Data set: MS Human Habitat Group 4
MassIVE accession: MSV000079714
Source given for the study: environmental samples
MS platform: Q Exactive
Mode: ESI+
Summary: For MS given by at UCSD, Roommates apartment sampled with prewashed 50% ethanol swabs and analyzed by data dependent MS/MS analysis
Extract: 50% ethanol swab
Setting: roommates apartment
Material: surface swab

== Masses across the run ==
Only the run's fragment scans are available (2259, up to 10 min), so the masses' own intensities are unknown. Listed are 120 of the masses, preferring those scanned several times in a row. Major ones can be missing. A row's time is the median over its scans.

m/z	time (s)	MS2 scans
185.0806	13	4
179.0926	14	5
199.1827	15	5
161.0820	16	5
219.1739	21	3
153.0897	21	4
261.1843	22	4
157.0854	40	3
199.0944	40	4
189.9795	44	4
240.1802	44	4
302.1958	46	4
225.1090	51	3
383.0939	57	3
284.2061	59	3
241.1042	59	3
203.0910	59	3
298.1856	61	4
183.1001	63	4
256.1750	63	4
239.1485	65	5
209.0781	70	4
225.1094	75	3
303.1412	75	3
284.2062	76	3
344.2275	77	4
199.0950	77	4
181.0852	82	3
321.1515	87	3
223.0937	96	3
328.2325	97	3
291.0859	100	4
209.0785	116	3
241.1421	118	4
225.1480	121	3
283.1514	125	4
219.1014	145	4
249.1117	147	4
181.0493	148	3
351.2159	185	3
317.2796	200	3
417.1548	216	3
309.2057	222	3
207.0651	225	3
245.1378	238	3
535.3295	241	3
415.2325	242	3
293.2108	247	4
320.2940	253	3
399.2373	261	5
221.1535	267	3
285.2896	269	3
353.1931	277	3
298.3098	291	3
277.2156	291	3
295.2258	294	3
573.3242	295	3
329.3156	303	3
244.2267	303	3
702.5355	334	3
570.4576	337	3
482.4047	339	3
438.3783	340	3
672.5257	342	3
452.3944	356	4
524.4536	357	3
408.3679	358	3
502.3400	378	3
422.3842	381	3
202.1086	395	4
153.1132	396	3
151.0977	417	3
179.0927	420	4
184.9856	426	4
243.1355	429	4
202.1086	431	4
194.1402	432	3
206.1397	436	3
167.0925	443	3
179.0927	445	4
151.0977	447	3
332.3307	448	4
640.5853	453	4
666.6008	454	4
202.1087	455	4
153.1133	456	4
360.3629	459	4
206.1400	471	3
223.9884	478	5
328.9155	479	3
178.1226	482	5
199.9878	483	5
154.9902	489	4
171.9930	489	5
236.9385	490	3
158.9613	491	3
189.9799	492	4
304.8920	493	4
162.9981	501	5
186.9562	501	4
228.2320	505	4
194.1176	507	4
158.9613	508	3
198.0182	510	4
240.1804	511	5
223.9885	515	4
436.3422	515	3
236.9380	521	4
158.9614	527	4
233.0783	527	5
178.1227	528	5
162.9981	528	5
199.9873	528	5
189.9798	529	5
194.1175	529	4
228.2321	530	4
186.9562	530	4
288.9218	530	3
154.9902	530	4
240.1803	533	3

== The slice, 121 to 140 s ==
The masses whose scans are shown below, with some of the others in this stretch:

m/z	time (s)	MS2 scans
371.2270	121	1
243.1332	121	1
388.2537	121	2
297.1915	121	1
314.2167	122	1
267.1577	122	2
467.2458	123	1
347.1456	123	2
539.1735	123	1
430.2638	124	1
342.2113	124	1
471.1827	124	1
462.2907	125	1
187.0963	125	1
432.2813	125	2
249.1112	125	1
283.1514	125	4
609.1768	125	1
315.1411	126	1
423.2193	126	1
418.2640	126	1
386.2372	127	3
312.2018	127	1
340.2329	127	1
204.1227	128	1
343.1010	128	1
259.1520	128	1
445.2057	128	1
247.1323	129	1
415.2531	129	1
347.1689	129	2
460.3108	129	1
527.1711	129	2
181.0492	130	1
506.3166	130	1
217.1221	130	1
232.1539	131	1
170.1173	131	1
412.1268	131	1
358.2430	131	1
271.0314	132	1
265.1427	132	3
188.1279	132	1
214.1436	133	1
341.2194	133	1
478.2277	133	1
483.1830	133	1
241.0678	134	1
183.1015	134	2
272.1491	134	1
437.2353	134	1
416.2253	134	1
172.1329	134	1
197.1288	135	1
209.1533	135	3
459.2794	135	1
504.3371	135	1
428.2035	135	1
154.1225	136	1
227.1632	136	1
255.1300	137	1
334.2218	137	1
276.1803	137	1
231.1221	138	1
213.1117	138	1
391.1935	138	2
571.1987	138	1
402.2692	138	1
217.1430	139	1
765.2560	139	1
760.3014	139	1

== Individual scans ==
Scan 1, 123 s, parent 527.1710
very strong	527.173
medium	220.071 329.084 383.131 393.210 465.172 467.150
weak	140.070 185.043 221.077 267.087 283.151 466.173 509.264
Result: Ion C22H32NaO13+, likely [M+Na]+ of C22H32O13; structure open. Confidence 0.93. Likely class: Saccharolipids.
Ranked candidates for C22H32O13 [M+Na]+:
COc1cc(CCO)cc(OC)c1OC1OC(COC(=O)CC(C)(O)CC(=O)O)C(O)C(O)C1O (in silico): 0.10
COc1cc(CC(O)CO)ccc1OC1OC(COC(=O)CC(C)(O)CC(=O)O)C(O)C(O)C1O (in silico): 0.04
not listed: 0.86
Peak formulas, by exact mass:
527.173: C22H32NaO13+ (precursor)
465.172: C21H30NaO10+ (loss of CH2O3)
383.131: C16H24NaO9+
329.084: C12H18NaO9+
283.151: C13H24NaO5+
267.087: C13H15O6+
220.071: C10H13NaO4+•
185.043: C6H10NaO5+

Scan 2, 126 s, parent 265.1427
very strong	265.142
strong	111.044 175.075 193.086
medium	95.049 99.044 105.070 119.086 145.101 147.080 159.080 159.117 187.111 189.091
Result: Composition C15H21O4+; not identified further. Possibly formed in the source. Confidence 1.00.
Peak formulas, by exact mass:
265.142: C15H21O4+ (precursor)
193.086: C11H13O3+ (loss of C4H8O)
189.091: C12H13O2+ (loss of C3H8O2)
187.111: C13H15O+ (loss of C2H6O3)
175.075: C11H11O2+ (loss of C4H10O2)
159.117: C12H15+
159.080: C11H11O+
147.080: C10H11O+
145.101: C11H13+
119.086: C9H11+
111.044: C6H7O2+
105.070: C8H9+
99.044: C5H7O2+
95.049: C6H7O+

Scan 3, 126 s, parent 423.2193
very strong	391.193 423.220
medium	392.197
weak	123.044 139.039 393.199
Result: Ion C17H36NaO10+, likely [M+Na]+ of C17H36O10; structure open. Another ion of the same compound would help confirm this. Confidence 0.72.
Peak formulas, by exact mass:
423.220: C17H36NaO10+ (precursor)
391.193: C16H32NaO9+ (loss of CH4O)
139.039: C7H7O3+
123.044: C7H7O2+

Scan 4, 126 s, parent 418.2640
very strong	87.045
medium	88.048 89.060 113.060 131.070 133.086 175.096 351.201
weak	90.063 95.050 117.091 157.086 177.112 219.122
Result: Elutes with scan 3, and the two masses fit one molecule, C17H36O10, as [M+Na]+ there and [M+NH4]+ here. [M+NH4]+ of C17H36O10; a weak lead is COC(O)COCCOCCOCCOCCOCCOCCOCCO or something close to it. Confidence 0.51.
Ranked candidates for C17H36O10 [M+NH4]+:
COC(O)COCCOCCOCCOCCOCCOCCOCCO: 0.17
not listed: 0.83
Peak formulas, by exact mass:
351.201: C16H31O8+
177.112: C8H17O4+
175.096: C8H15O4+
133.086: C6H13O3+
131.070: C6H11O3+
113.060: C6H9O2+
95.050: C6H7O+
89.060: C4H9O2+
87.045: C4H7O2+

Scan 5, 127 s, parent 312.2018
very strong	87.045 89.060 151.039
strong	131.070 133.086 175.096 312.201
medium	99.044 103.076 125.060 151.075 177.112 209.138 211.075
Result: Ion C13H30NO7+, likely [M+NH4]+ of C13H26O7; structure open. Confidence 0.97.
Ranked candidates for C13H26O7 [M+NH4]+:
COCCOCCOCCOCCOCCC(=O)OC: 0.23
OCCOCCOCCOCCOCCOCC1CO1: 0.04
not listed: 0.73
Peak formulas, by exact mass:
312.201: C13H30NO7+ (precursor)
209.138: C9H21O5+
177.112: C8H17O4+
151.075: C9H11O2+
151.039: C8H7O3+
133.086: C6H13O3+
131.070: C6H11O3+
125.060: C7H9O2+
103.076: C5H11O2+
99.044: C5H7O2+
89.060: C4H9O2+
87.045: C4H7O2+

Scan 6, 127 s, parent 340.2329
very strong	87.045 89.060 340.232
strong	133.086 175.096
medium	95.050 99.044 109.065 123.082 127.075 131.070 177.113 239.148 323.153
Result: Ion C15H34NO7+, likely [M+NH4]+ of C15H30O7; structure open. Confidence 0.87.
Peak formulas, by exact mass:
340.232: C15H34NO7+ (precursor)
239.148: C10H23O6+
177.113: C8H17O4+
175.096: C8H15O4+
133.086: C6H13O3+
131.070: C6H11O3+
109.065: C7H9O+
99.044: C5H7O2+
95.050: C6H7O+
89.060: C4H9O2+
87.045: C4H7O2+

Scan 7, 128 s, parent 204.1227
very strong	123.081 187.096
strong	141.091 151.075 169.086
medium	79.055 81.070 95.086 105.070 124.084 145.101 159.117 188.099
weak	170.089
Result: Composition C9H18NO4+; not identified further. Confidence 1.00.
Peak formulas, by exact mass:
187.096: C9H15O4+ (loss of NH3)
169.086: C9H13O3+ (loss of H2O + NH3)
151.075: C9H11O2+ (loss of 2 H2O + NH3)
141.091: C8H13O2+ (loss of CH5NO2)
123.081: C8H11O+
105.070: C8H9+
95.086: C7H11+
81.070: C6H9+
79.055: C6H7+

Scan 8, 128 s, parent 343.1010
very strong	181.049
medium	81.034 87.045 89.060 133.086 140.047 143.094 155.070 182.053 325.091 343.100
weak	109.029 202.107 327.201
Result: [M+H-H2O]+ of C15H20O10; a weak lead is COc1cc(C(=O)OCC2OC(O)C(O)C(O)C2O)cc(OC)c1O or something close to it. Confidence 0.51.
Ranked candidates for C15H20O10 [M+H-H2O]+:
COc1cc(C(=O)OCC2OC(O)C(O)C(O)C2O)cc(OC)c1O: 0.37
Benzoic acid + 1O, 2MeO, O-Hex, COc1cc(C(=O)OC2OC(CO)C(O)C(O)C2O)cc(OC)c1O: 0.09
not listed: 0.54
Peak formulas, by exact mass:
343.100: C15H19O9+ (precursor)
325.091: C15H17O8+ (loss of H2O)
181.049: C9H9O4+
155.070: C8H11O3+
133.086: C6H13O3+
109.029: C6H5O2+
89.060: C4H9O2+
87.045: C4H7O2+
81.034: C5H5O+

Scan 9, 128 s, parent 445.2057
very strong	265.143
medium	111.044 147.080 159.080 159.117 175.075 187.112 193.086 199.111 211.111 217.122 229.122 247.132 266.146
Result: Level 2: C21H32O10 | [M+H]+ | CC(C=CC1(O)C2(C)COC1(C)CC(OC1OC(CO)C(O)C(O)C1O)C2)=CC(=O)O Stereochemistry is not determined. Class: Lipids and lipid-like molecules / Prenol lipids.
Peak formulas, by exact mass:
265.143: C15H21O4+
247.132: C15H19O3+
229.122: C15H17O2+
217.122: C14H17O2+
211.111: C15H15O+
199.111: C14H15O+
193.086: C11H13O3+
187.112: C13H15O+
175.075: C11H11O2+
159.117: C12H15+
159.080: C11H11O+
147.080: C10H11O+
111.044: C6H7O2+

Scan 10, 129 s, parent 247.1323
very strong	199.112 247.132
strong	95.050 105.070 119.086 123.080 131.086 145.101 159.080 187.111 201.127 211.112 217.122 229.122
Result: Composition C15H19O3+; not identified further. Possibly formed in the source. Confidence 1.00.
Peak formulas, by exact mass:
247.132: C15H19O3+ (precursor)
229.122: C15H17O2+ (loss of H2O)
217.122: C14H17O2+ (loss of CH2O)
211.112: C15H15O+ (loss of 2 H2O)
201.127: C14H17O+ (loss of CH2O2)
199.112: C14H15O+ (loss of CH4O2)
187.111: C13H15O+ (loss of C2H4O2)
159.080: C11H11O+ (loss of C4H8O2)
145.101: C11H13+
131.086: C10H11+
123.080: C8H11O+
119.086: C9H11+
105.070: C8H9+
95.050: C6H7O+

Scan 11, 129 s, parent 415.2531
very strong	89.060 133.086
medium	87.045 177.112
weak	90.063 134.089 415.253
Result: Neutral formula C18H38O10 ([M+H]+); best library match Nonaethylene glycol, SMILES OCCOCCOCCOCCOCCOCCOCCOCCOCCO. (Organic oxygen compounds / Organooxygen compounds).
Peak formulas, by exact mass:
415.253: C18H39O10+ (precursor)
177.112: C8H17O4+ from *CCOCCOCCOCCO
133.086: C6H13O3+ from *CCOCCOCCO
89.060: C4H9O2+ from *CCOCCO
87.045: C4H7O2+

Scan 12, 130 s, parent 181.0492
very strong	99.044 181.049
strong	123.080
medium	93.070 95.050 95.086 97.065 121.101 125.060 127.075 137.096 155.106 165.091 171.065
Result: Composition C9H9O4+; not identified further. Possibly formed in the source.

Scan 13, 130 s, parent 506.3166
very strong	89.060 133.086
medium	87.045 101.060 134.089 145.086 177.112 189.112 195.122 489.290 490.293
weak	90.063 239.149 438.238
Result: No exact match. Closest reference: undecaethylene glycol, OCCOCCOCCOCCOCCOCCOCCOCCOCCOCCOCCO ([M+NH4]+ 520.3328), shifted by -14.0157 (-CH2). 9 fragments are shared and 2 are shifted. Likely C21H44O12, observed as [M+NH4]+. Treat the relationship as a lead only.
Peak formulas, by exact mass:
489.290: C21H45O12+ (loss of NH3)
177.112: C8H17O4+
133.086: C6H13O3+
89.060: C4H9O2+
87.045: C4H7O2+

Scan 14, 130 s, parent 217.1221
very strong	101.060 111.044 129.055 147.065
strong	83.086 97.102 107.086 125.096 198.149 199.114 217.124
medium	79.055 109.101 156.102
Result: Composition C14H17O2+; not identified further. Confidence 0.98.
Peak formulas, by exact mass:
217.124: C14H17O2+ (precursor)
125.096: C8H13O+ (loss of C6H4O)
111.044: C6H7O2+
109.101: C8H13+
107.086: C8H11+
101.060: C5H9O2+
97.102: C7H13+
83.086: C6H11+
79.055: C6H7+

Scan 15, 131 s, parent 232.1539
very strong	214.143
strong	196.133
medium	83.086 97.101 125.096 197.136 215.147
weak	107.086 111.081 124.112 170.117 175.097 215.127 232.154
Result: Composition C11H22NO4+; not identified further. Confidence 1.00.
Peak formulas, by exact mass:
232.154: C11H22NO4+ (precursor)
214.143: C11H20NO3+ (loss of H2O)
196.133: C11H18NO2+ (loss of 2 H2O)
125.096: C8H13O+
124.112: C8H14N+
97.101: C7H13+
83.086: C6H11+

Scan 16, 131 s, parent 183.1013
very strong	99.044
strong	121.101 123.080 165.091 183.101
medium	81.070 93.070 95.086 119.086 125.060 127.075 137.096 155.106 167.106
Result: Composition C10H15O3+; not identified further. Confidence 0.97.
Peak formulas, by exact mass:
183.101: C10H15O3+ (precursor)
165.091: C10H13O2+ (loss of H2O)
155.106: C9H15O2+ (loss of CO)
137.096: C9H13O+ (loss of CH2O2)
127.075: C7H11O2+ (loss of C3H4O)
125.060: C7H9O2+ (loss of C3H6O)
123.080: C8H11O+ (loss of C2H4O2)
121.101: C9H13+ (loss of CH2O3)
119.086: C9H11+ (loss of CH2O2 + H2O)
99.044: C5H7O2+ (loss of C5H8O)
95.086: C7H11+ (loss of C3H4O3)
93.070: C7H9+ (loss of C3H6O3)
81.070: C6H9+

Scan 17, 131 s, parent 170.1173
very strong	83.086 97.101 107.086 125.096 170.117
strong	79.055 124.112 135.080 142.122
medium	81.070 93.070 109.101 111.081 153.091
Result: Composition C9H16NO2+; not identified further. Confidence 1.00.
Peak formulas, by exact mass:
170.117: C9H16NO2+ (precursor)
153.091: C9H13O2+ (loss of NH3)
142.122: C8H16NO+ (loss of CO)
135.080: C9H11O+ (loss of H2O + NH3)
125.096: C8H13O+ (loss of CH3NO)
124.112: C8H14N+ (loss of CH2O2)
111.081: C7H11O+ (loss of C2H5NO)
109.101: C8H13+ (loss of CH3NO2)
107.086: C8H11+ (loss of CH5NO2)
97.101: C7H13+ (loss of C2H3NO2)
93.070: C7H9+ (loss of C2H7NO2)
83.086: C6H11+ (loss of C3H5NO2)
81.070: C6H9+ (loss of C3H7NO2)
79.055: C6H7+ (loss of C3H9NO2)

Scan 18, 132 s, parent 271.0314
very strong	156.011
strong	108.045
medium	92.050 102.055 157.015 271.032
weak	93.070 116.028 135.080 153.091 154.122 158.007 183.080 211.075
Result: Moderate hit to sulfamethizole, Cc1nnc(NS(=O)(=O)c2ccc(N)cc2)s1; C9H10N4O2S2 as [M+H]+. The formula is firmer than the structure. (Benzene and substituted derivatives).
Peak formulas, by exact mass:
271.032: C9H11N4O2S2+ (precursor)
156.011: C6H6NO2S+
116.028: C3H6N3S+
108.045: C6H6NO+
92.050: C6H6N+

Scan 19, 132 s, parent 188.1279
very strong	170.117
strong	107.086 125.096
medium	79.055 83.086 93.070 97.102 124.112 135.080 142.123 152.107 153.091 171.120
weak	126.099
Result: Tentatively 9-amino-9-oxononanoic acid, NC(=O)CCCCCCCC(=O)O (C9H17NO3, [M+H]+). Confidence 0.53. Likely class: Fatty Acyls.
Ranked candidates for C9H17NO3 [M+H]+:
9-amino-9-oxononanoic acid, NC(=O)CCCCCCCC(=O)O: 0.53
8-amino-7-oxononanoic acid, CC(N)C(=O)CCCCCC(=O)O: 0.07
8-amino-2-methyl-8-oxooctanoic acid, CC(CCCCCC(N)=O)C(=O)O: 0.05
not listed: 0.35
Peak formulas, by exact mass:
170.117: C9H16NO2+ (loss of H2O)
153.091: C9H13O2+ (loss of H2O + NH3)
152.107: C9H14NO+ (loss of 2 H2O)
142.123: C8H16NO+ (loss of CH2O2)
135.080: C9H11O+ (loss of 2 H2O + NH3)
125.096: C8H13O+ (loss of CH5NO2)
124.112: C8H14N+ (loss of CH2O2 + H2O)
107.086: C8H11+
97.102: C7H13+ (loss of C2H5NO3)
93.070: C7H9+
83.086: C6H11+
79.055: C6H7+

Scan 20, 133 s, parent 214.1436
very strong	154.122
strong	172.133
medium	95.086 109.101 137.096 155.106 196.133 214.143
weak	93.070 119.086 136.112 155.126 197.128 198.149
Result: Composition C11H20NO3+; not identified further. Confidence 0.98.
Peak formulas, by exact mass:
214.143: C11H20NO3+ (precursor)
196.133: C11H18NO2+ (loss of H2O)
172.133: C9H18NO2+ (loss of C2H2O)
155.106: C9H15O2+ (loss of C2H5NO)
154.122: C9H16NO+ (loss of C2H4O2)
137.096: C9H13O+ (loss of C2H7NO2)
119.086: C9H11+
109.101: C8H13+
95.086: C7H11+

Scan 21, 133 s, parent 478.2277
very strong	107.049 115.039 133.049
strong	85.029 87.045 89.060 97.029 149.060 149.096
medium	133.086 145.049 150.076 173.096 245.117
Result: [M+NH4]+ of C21H32O11; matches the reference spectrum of CC(CCc1ccc(O)cc1)OC1OC(COC2OCC(O)(CO)C2O)C(O)C(O)C1O. Stereochemistry is not determined. (Fatty Acyls).
Peak formulas, by exact mass:
245.117: C15H17O3+
173.096: C12H13O+
150.076: C5H12NO4+
149.096: C10H13O+
149.060: C9H9O2+
145.049: C6H9O4+
133.049: C5H9O4+
115.039: C5H7O3+
107.049: C7H7O+
97.029: C5H5O2+
87.045: C4H7O2+
85.029: C4H5O2+

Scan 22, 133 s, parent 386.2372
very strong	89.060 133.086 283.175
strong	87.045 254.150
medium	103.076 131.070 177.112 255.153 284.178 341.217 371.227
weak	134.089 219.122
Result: Ion C16H36NO9+, likely [M+NH4]+ of C16H32O9; structure open. Confidence 0.92.
Ranked candidates for C16H32O9 [M+NH4]+:
COC(=O)CCOCCOCCOCCOCCOCCOCCO: 0.13
not listed: 0.87
Peak formulas, by exact mass:
341.217: C15H33O8+ (loss of CH3NO)
283.175: C12H27O7+
177.112: C8H17O4+
133.086: C6H13O3+
131.070: C6H11O3+
103.076: C5H11O2+
89.060: C4H9O2+
87.045: C4H7O2+

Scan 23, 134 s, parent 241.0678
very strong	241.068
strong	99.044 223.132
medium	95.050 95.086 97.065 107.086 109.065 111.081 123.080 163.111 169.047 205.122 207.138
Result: Tentative composition C9H14NaO6+. This spectrum alone may not be enough to confirm it. Confidence 0.71.
Peak formulas, by exact mass:
241.068: C9H14NaO6+ (precursor)
169.047: C6H10NaO4+ (loss of C3H4O2)
123.080: C8H11O+
111.081: C7H11O+
109.065: C7H9O+
99.044: C5H7O2+
97.065: C6H9O+
95.086: C7H11+
95.050: C6H7O+

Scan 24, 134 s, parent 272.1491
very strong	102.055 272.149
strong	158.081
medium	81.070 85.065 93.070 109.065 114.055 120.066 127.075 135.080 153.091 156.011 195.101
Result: Composition C13H22NO5+; not identified further. Confidence 0.98.
Peak formulas, by exact mass:
272.149: C13H22NO5+ (precursor)
195.101: C11H15O3+ (loss of C2H7NO2)
158.081: C7H12NO3+
153.091: C9H13O2+
135.080: C9H11O+
127.075: C7H11O2+
120.066: C4H10NO3+
114.055: C5H8NO2+
109.065: C7H9O+
102.055: C4H8NO2+
93.070: C7H9+
85.065: C5H9O+
81.070: C6H9+

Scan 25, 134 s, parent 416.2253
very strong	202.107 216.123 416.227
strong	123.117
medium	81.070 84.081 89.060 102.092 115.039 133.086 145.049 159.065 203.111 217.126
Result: Ion C20H34NO8+, likely [M+H]+ of C20H33NO8; structure open. Confidence 0.96.
Peak formulas, by exact mass:
416.227: C20H34NO8+ (precursor)
216.123: C10H18NO4+
202.107: C9H16NO4+
159.065: C7H11O4+
145.049: C6H9O4+
133.086: C6H13O3+
123.117: C9H15+
115.039: C5H7O3+
102.092: C5H12NO+
89.060: C4H9O2+
84.081: C5H10N+
81.070: C6H9+

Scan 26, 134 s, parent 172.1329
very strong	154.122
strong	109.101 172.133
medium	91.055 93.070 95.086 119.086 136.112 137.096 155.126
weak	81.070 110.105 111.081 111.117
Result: Composition C9H18NO2+; not identified further. Confidence 1.00.
Peak formulas, by exact mass:
172.133: C9H18NO2+ (precursor)
154.122: C9H16NO+ (loss of H2O)
137.096: C9H13O+ (loss of H2O + NH3)
136.112: C9H14N+ (loss of 2 H2O)
119.086: C9H11+ (loss of 2 H2O + NH3)
111.117: C8H15+ (loss of CH3NO2)
109.101: C8H13+ (loss of CH5NO2)
95.086: C7H11+ (loss of C2H7NO2)
93.070: C7H9+
91.055: C7H7+

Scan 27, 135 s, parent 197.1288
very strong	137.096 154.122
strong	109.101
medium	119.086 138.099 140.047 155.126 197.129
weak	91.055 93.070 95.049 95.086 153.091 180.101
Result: Ion C10H17N2O2+, likely [M+H]+ of C10H16N2O2; structure open. Confidence 0.80.
Peak formulas, by exact mass:
197.129: C10H17N2O2+ (precursor)
180.101: C10H14NO2+ (loss of NH3)
154.122: C9H16NO+ (loss of HNCO)
137.096: C9H13O+ (loss of CH4N2O)
119.086: C9H11+ (loss of CH6N2O2)
109.101: C8H13+ (loss of C2H4N2O2)
95.086: C7H11+
95.049: C6H7O+
93.070: C7H9+

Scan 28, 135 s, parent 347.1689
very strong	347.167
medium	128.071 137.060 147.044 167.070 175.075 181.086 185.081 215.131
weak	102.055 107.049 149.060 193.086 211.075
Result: Fragments with one fitting formula: 128.071 C6H10NO2+, 107.049 C7H7O+, 102.055 C4H8NO2+.

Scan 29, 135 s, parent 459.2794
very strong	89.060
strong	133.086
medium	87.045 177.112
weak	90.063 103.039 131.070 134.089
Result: Level 3: C20H42O11 | [M+H]+ | decaethylene glycol or isomer | OCCOCCOCCOCCOCCOCCOCCOCCOCCOCCO. Class: Organic oxygen compounds / Organooxygen compounds.
Peak formulas, by exact mass:
177.112: C8H17O4+
133.086: C6H13O3+
131.070: C6H11O3+
89.060: C4H9O2+
87.045: C4H7O2+

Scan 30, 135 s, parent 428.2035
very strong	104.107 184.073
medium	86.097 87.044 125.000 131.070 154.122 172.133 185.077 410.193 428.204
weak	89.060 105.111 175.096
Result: Lipid LPC 9:1;O2 (C17H34NO9P, [M+H]+); chains and positions are not fixed. Confidence 0.91.
Peak formulas, by exact mass:
428.204: C17H35NO9P+ (precursor)
410.193: C17H33NO8P+ (loss of H2O)
184.073: C5H15NO4P+
175.096: C8H15O4+
172.133: C9H18NO2+
154.122: C9H16NO+
131.070: C6H11O3+
125.000: C2H6O4P+
104.107: C5H14NO+
89.060: C4H9O2+
87.044: C4H7O2+
86.097: C5H12N+

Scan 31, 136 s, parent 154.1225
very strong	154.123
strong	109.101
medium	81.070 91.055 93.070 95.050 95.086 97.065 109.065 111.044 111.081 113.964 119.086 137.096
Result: Composition C9H16NO+; not identified further. Confidence 0.96.
Peak formulas, by exact mass:
154.123: C9H16NO+ (precursor)
137.096: C9H13O+ (loss of NH3)
119.086: C9H11+ (loss of H2O + NH3)
111.081: C7H11O+ (loss of C2H5N)
109.101: C8H13+ (loss of CH3NO)
109.065: C7H9O+ (loss of C2H7N)
97.065: C6H9O+ (loss of C3H7N)
95.086: C7H11+ (loss of C2H5NO)
95.050: C6H7O+ (loss of C3H9N)
93.070: C7H9+ (loss of C2H7NO)
91.055: C7H7+
81.070: C6H9+ (loss of C3H7NO)

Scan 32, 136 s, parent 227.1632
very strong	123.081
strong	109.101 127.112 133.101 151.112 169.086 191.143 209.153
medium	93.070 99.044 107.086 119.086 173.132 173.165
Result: Composition C13H23O3+; not identified further. Confidence 1.00.
Peak formulas, by exact mass:
209.153: C13H21O2+ (loss of H2O)
191.143: C13H19O+ (loss of 2 H2O)
173.132: C13H17+ (loss of 3 H2O)
169.086: C9H13O3+ (loss of C4H10)
151.112: C10H15O+ (loss of C3H8O2)
133.101: C10H13+
127.112: C8H15O+
123.081: C8H11O+
119.086: C9H11+
109.101: C8H13+
107.086: C8H11+
99.044: C5H7O2+
93.070: C7H9+

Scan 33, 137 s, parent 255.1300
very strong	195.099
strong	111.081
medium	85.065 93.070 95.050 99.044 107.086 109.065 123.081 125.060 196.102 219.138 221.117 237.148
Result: Fragments with one fitting formula: 111.081 C7H11O+, 99.044 C5H7O2+.

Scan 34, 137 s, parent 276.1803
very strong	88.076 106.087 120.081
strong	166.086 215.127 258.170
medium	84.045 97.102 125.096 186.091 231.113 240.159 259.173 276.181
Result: Ion C13H26NO5+, likely [M+H]+ of C13H25NO5; structure open. Confidence 0.96.
Ranked candidates for C13H25NO5 [M+H]+:
O=C(O)CCCCCCCC(=O)N(CCO)CCO (in silico): 0.06
O=C(O)CCCCCCCC(=O)OCCNCCO (in silico): 0.05
not listed: 0.89
Peak formulas, by exact mass:
276.181: C13H26NO5+ (precursor)
258.170: C13H24NO4+ (loss of H2O)
240.159: C13H22NO3+ (loss of 2 H2O)
215.127: C11H19O4+ (loss of C2H7NO)
125.096: C8H13O+
120.081: C8H10N+
106.087: C4H12NO2+
97.102: C7H13+
88.076: C4H10NO+
84.045: C4H6NO+

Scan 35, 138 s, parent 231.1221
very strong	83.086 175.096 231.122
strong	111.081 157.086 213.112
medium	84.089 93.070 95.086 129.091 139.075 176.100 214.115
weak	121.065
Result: Composition C11H19O5+; not identified further. Confidence 0.99.
Ranked candidates for C11H18O5 [M+H]+:
8-(oxiran-2-ylmethoxy)-8-oxooctanoic acid, O=C(O)CCCCCCC(=O)OCC1CO1: 0.24
O=C1CCCCCCC(=O)OC(CO)CO1 (in silico): 0.03
not listed: 0.73
Peak formulas, by exact mass:
231.122: C11H19O5+ (precursor)
213.112: C11H17O4+ (loss of H2O)
175.096: C8H15O4+ (loss of C3H4O)
157.086: C8H13O3+ (loss of C3H6O2)
139.075: C8H11O2+ (loss of C3H8O3)
129.091: C7H13O2+
121.065: C8H9O+
111.081: C7H11O+
95.086: C7H11+
93.070: C7H9+
83.086: C6H11+

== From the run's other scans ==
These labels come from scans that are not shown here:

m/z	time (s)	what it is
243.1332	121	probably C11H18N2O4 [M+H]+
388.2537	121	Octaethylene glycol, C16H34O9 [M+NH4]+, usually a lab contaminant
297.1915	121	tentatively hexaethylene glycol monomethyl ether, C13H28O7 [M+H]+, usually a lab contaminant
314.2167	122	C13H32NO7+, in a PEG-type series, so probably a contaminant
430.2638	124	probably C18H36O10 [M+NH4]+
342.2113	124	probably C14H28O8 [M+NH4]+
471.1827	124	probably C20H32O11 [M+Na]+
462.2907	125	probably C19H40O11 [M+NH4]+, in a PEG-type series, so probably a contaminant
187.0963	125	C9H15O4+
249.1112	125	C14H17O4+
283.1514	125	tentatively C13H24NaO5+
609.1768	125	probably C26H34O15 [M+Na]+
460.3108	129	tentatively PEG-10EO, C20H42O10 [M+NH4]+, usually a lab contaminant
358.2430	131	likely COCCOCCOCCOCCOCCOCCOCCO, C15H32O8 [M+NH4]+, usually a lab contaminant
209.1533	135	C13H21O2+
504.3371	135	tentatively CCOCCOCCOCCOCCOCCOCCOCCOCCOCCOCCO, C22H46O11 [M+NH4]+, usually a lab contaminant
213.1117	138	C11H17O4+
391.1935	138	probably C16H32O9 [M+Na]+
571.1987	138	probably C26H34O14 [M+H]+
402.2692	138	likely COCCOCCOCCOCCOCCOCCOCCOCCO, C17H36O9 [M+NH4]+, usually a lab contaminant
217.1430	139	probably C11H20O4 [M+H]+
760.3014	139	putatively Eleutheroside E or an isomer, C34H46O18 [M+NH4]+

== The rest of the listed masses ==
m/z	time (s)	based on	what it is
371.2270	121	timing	probably [M+H]+ of the molecule that gives 388.2537 (Octaethylene glycol), usually a lab contaminant
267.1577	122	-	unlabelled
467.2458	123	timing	probably [M+Na]+ of the molecule that gives 462.2907 (C19H40O11), in a PEG-type series, so probably a contaminant
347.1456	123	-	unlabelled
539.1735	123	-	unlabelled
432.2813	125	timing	probably [M+NH4]+ of the molecule that gives 415.2531 (putatively Nonaethylene glycol), usually a lab contaminant
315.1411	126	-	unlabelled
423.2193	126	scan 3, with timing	probably [M+Na]+ of the molecule that gives 418.2640 (tentatively COC(O)COCCOCCOCCOCCOCCOCCOCCO or an isomer), usually a lab contaminant
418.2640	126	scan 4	tentatively COC(O)COCCOCCOCCOCCOCCOCCOCCO or an isomer, C17H36O10 [M+NH4]+, usually a lab contaminant
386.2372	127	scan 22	probably C16H32O9 [M+NH4]+
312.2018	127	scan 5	probably C13H26O7 [M+NH4]+
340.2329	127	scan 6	probably C15H30O7 [M+NH4]+
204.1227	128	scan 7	C9H18NO4+
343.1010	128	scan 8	tentatively COc1cc(C(=O)OCC2OC(O)C(O)C(O)C2O)cc(OC)c1O or an isomer, C15H20O10 [M+H-H2O]+
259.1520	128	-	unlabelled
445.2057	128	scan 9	putatively CC(C=CC1(O)C2(C)COC1(C)CC(OC1OC(CO)C(O)C(O)C1O)C2)=CC(=O)O or an isomer, C21H32O10 [M+H]+
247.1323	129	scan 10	C15H19O3+
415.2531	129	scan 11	putatively Nonaethylene glycol, C18H38O10 [M+H]+, usually a lab contaminant
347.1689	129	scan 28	unlabelled
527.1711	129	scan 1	probably C22H32O13 [M+Na]+
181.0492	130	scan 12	probably C9H9O4+
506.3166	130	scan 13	probably C21H44O12 [M+NH4]+, in a PEG-type series, so probably a contaminant
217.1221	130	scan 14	C14H17O2+
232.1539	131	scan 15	C11H22NO4+
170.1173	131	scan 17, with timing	probably [M+H-H2O]+ of the molecule that gives 188.1279 (tentatively 9-amino-9-oxononanoic acid)
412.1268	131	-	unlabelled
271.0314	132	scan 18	tentatively sulfamethizole or an isomer, C9H10N4O2S2 [M+H]+, often an added standard
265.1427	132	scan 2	C15H21O4+
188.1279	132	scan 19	tentatively 9-amino-9-oxononanoic acid, C9H17NO3 [M+H]+
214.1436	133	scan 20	C11H20NO3+
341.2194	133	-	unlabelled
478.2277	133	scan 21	putatively CC(CCc1ccc(O)cc1)OC1OC(COC2OCC(O)(CO)C2O)C(O)C(O)C1O or an isomer, C21H32O11 [M+NH4]+
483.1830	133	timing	probably [M+Na]+ of the molecule that gives 478.2277 (C21H32O11)
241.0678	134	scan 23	tentatively C9H14NaO6+
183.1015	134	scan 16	C10H15O3+
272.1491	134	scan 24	C13H22NO5+
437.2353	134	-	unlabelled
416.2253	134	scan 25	probably C20H33NO8 [M+H]+
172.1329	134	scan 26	C9H18NO2+
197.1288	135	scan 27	probably C10H16N2O2 [M+H]+
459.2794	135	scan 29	tentatively decaethylene glycol or an isomer, C20H42O11 [M+H]+, usually a lab contaminant
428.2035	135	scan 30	LPC 9:1;O2, C17H34NO9P [M+H]+
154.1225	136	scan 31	C9H16NO+
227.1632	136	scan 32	C13H23O3+
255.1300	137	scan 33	unlabelled
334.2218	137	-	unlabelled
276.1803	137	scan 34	probably C13H25NO5 [M+H]+
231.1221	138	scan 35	C11H19O5+
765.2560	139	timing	probably [M+Na]+ of the molecule that gives 760.3014 (putatively Eleutheroside E or an isomer)

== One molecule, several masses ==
- At 121 s, 2 masses probably come from one molecule, Octaethylene glycol (C16H34O9), usually a lab contaminant: 388.2537 [M+NH4]+ and 371.2270 [M+H]+.
- At 125 s, 2 masses probably come from one molecule, C19H40O11, in a PEG-type series, so probably a contaminant: 462.2907 [M+NH4]+ and 467.2458 [M+Na]+.
- At 126 s, 2 masses probably come from one molecule, tentatively COC(O)COCCOCCOCCOCCOCCOCCOCCO or an isomer (C17H36O10), usually a lab contaminant: 418.2640 [M+NH4]+ and 423.2193 [M+Na]+.
- At 129 s, 2 masses probably come from one molecule, putatively Nonaethylene glycol (C18H38O10), usually a lab contaminant: 415.2531 [M+H]+ and 432.2813 [M+NH4]+.
- At 132 s, 2 masses probably come from one molecule, tentatively 9-amino-9-oxononanoic acid (C9H17NO3): 188.1279 [M+H]+ and 170.1173 [M+H-H2O]+.
- At 133 s, 2 masses probably come from one molecule, putatively CC(CCc1ccc(O)cc1)OC1OC(COC2OCC(O)(CO)C2O)C(O)C(O)C1O or an isomer (C21H32O11): 478.2277 [M+NH4]+ and 483.1830 [M+Na]+.
- At 139 s, 2 masses probably come from one molecule, putatively Eleutheroside E or an isomer (C34H46O18): 760.3014 [M+NH4]+ and 765.2560 [M+Na]+.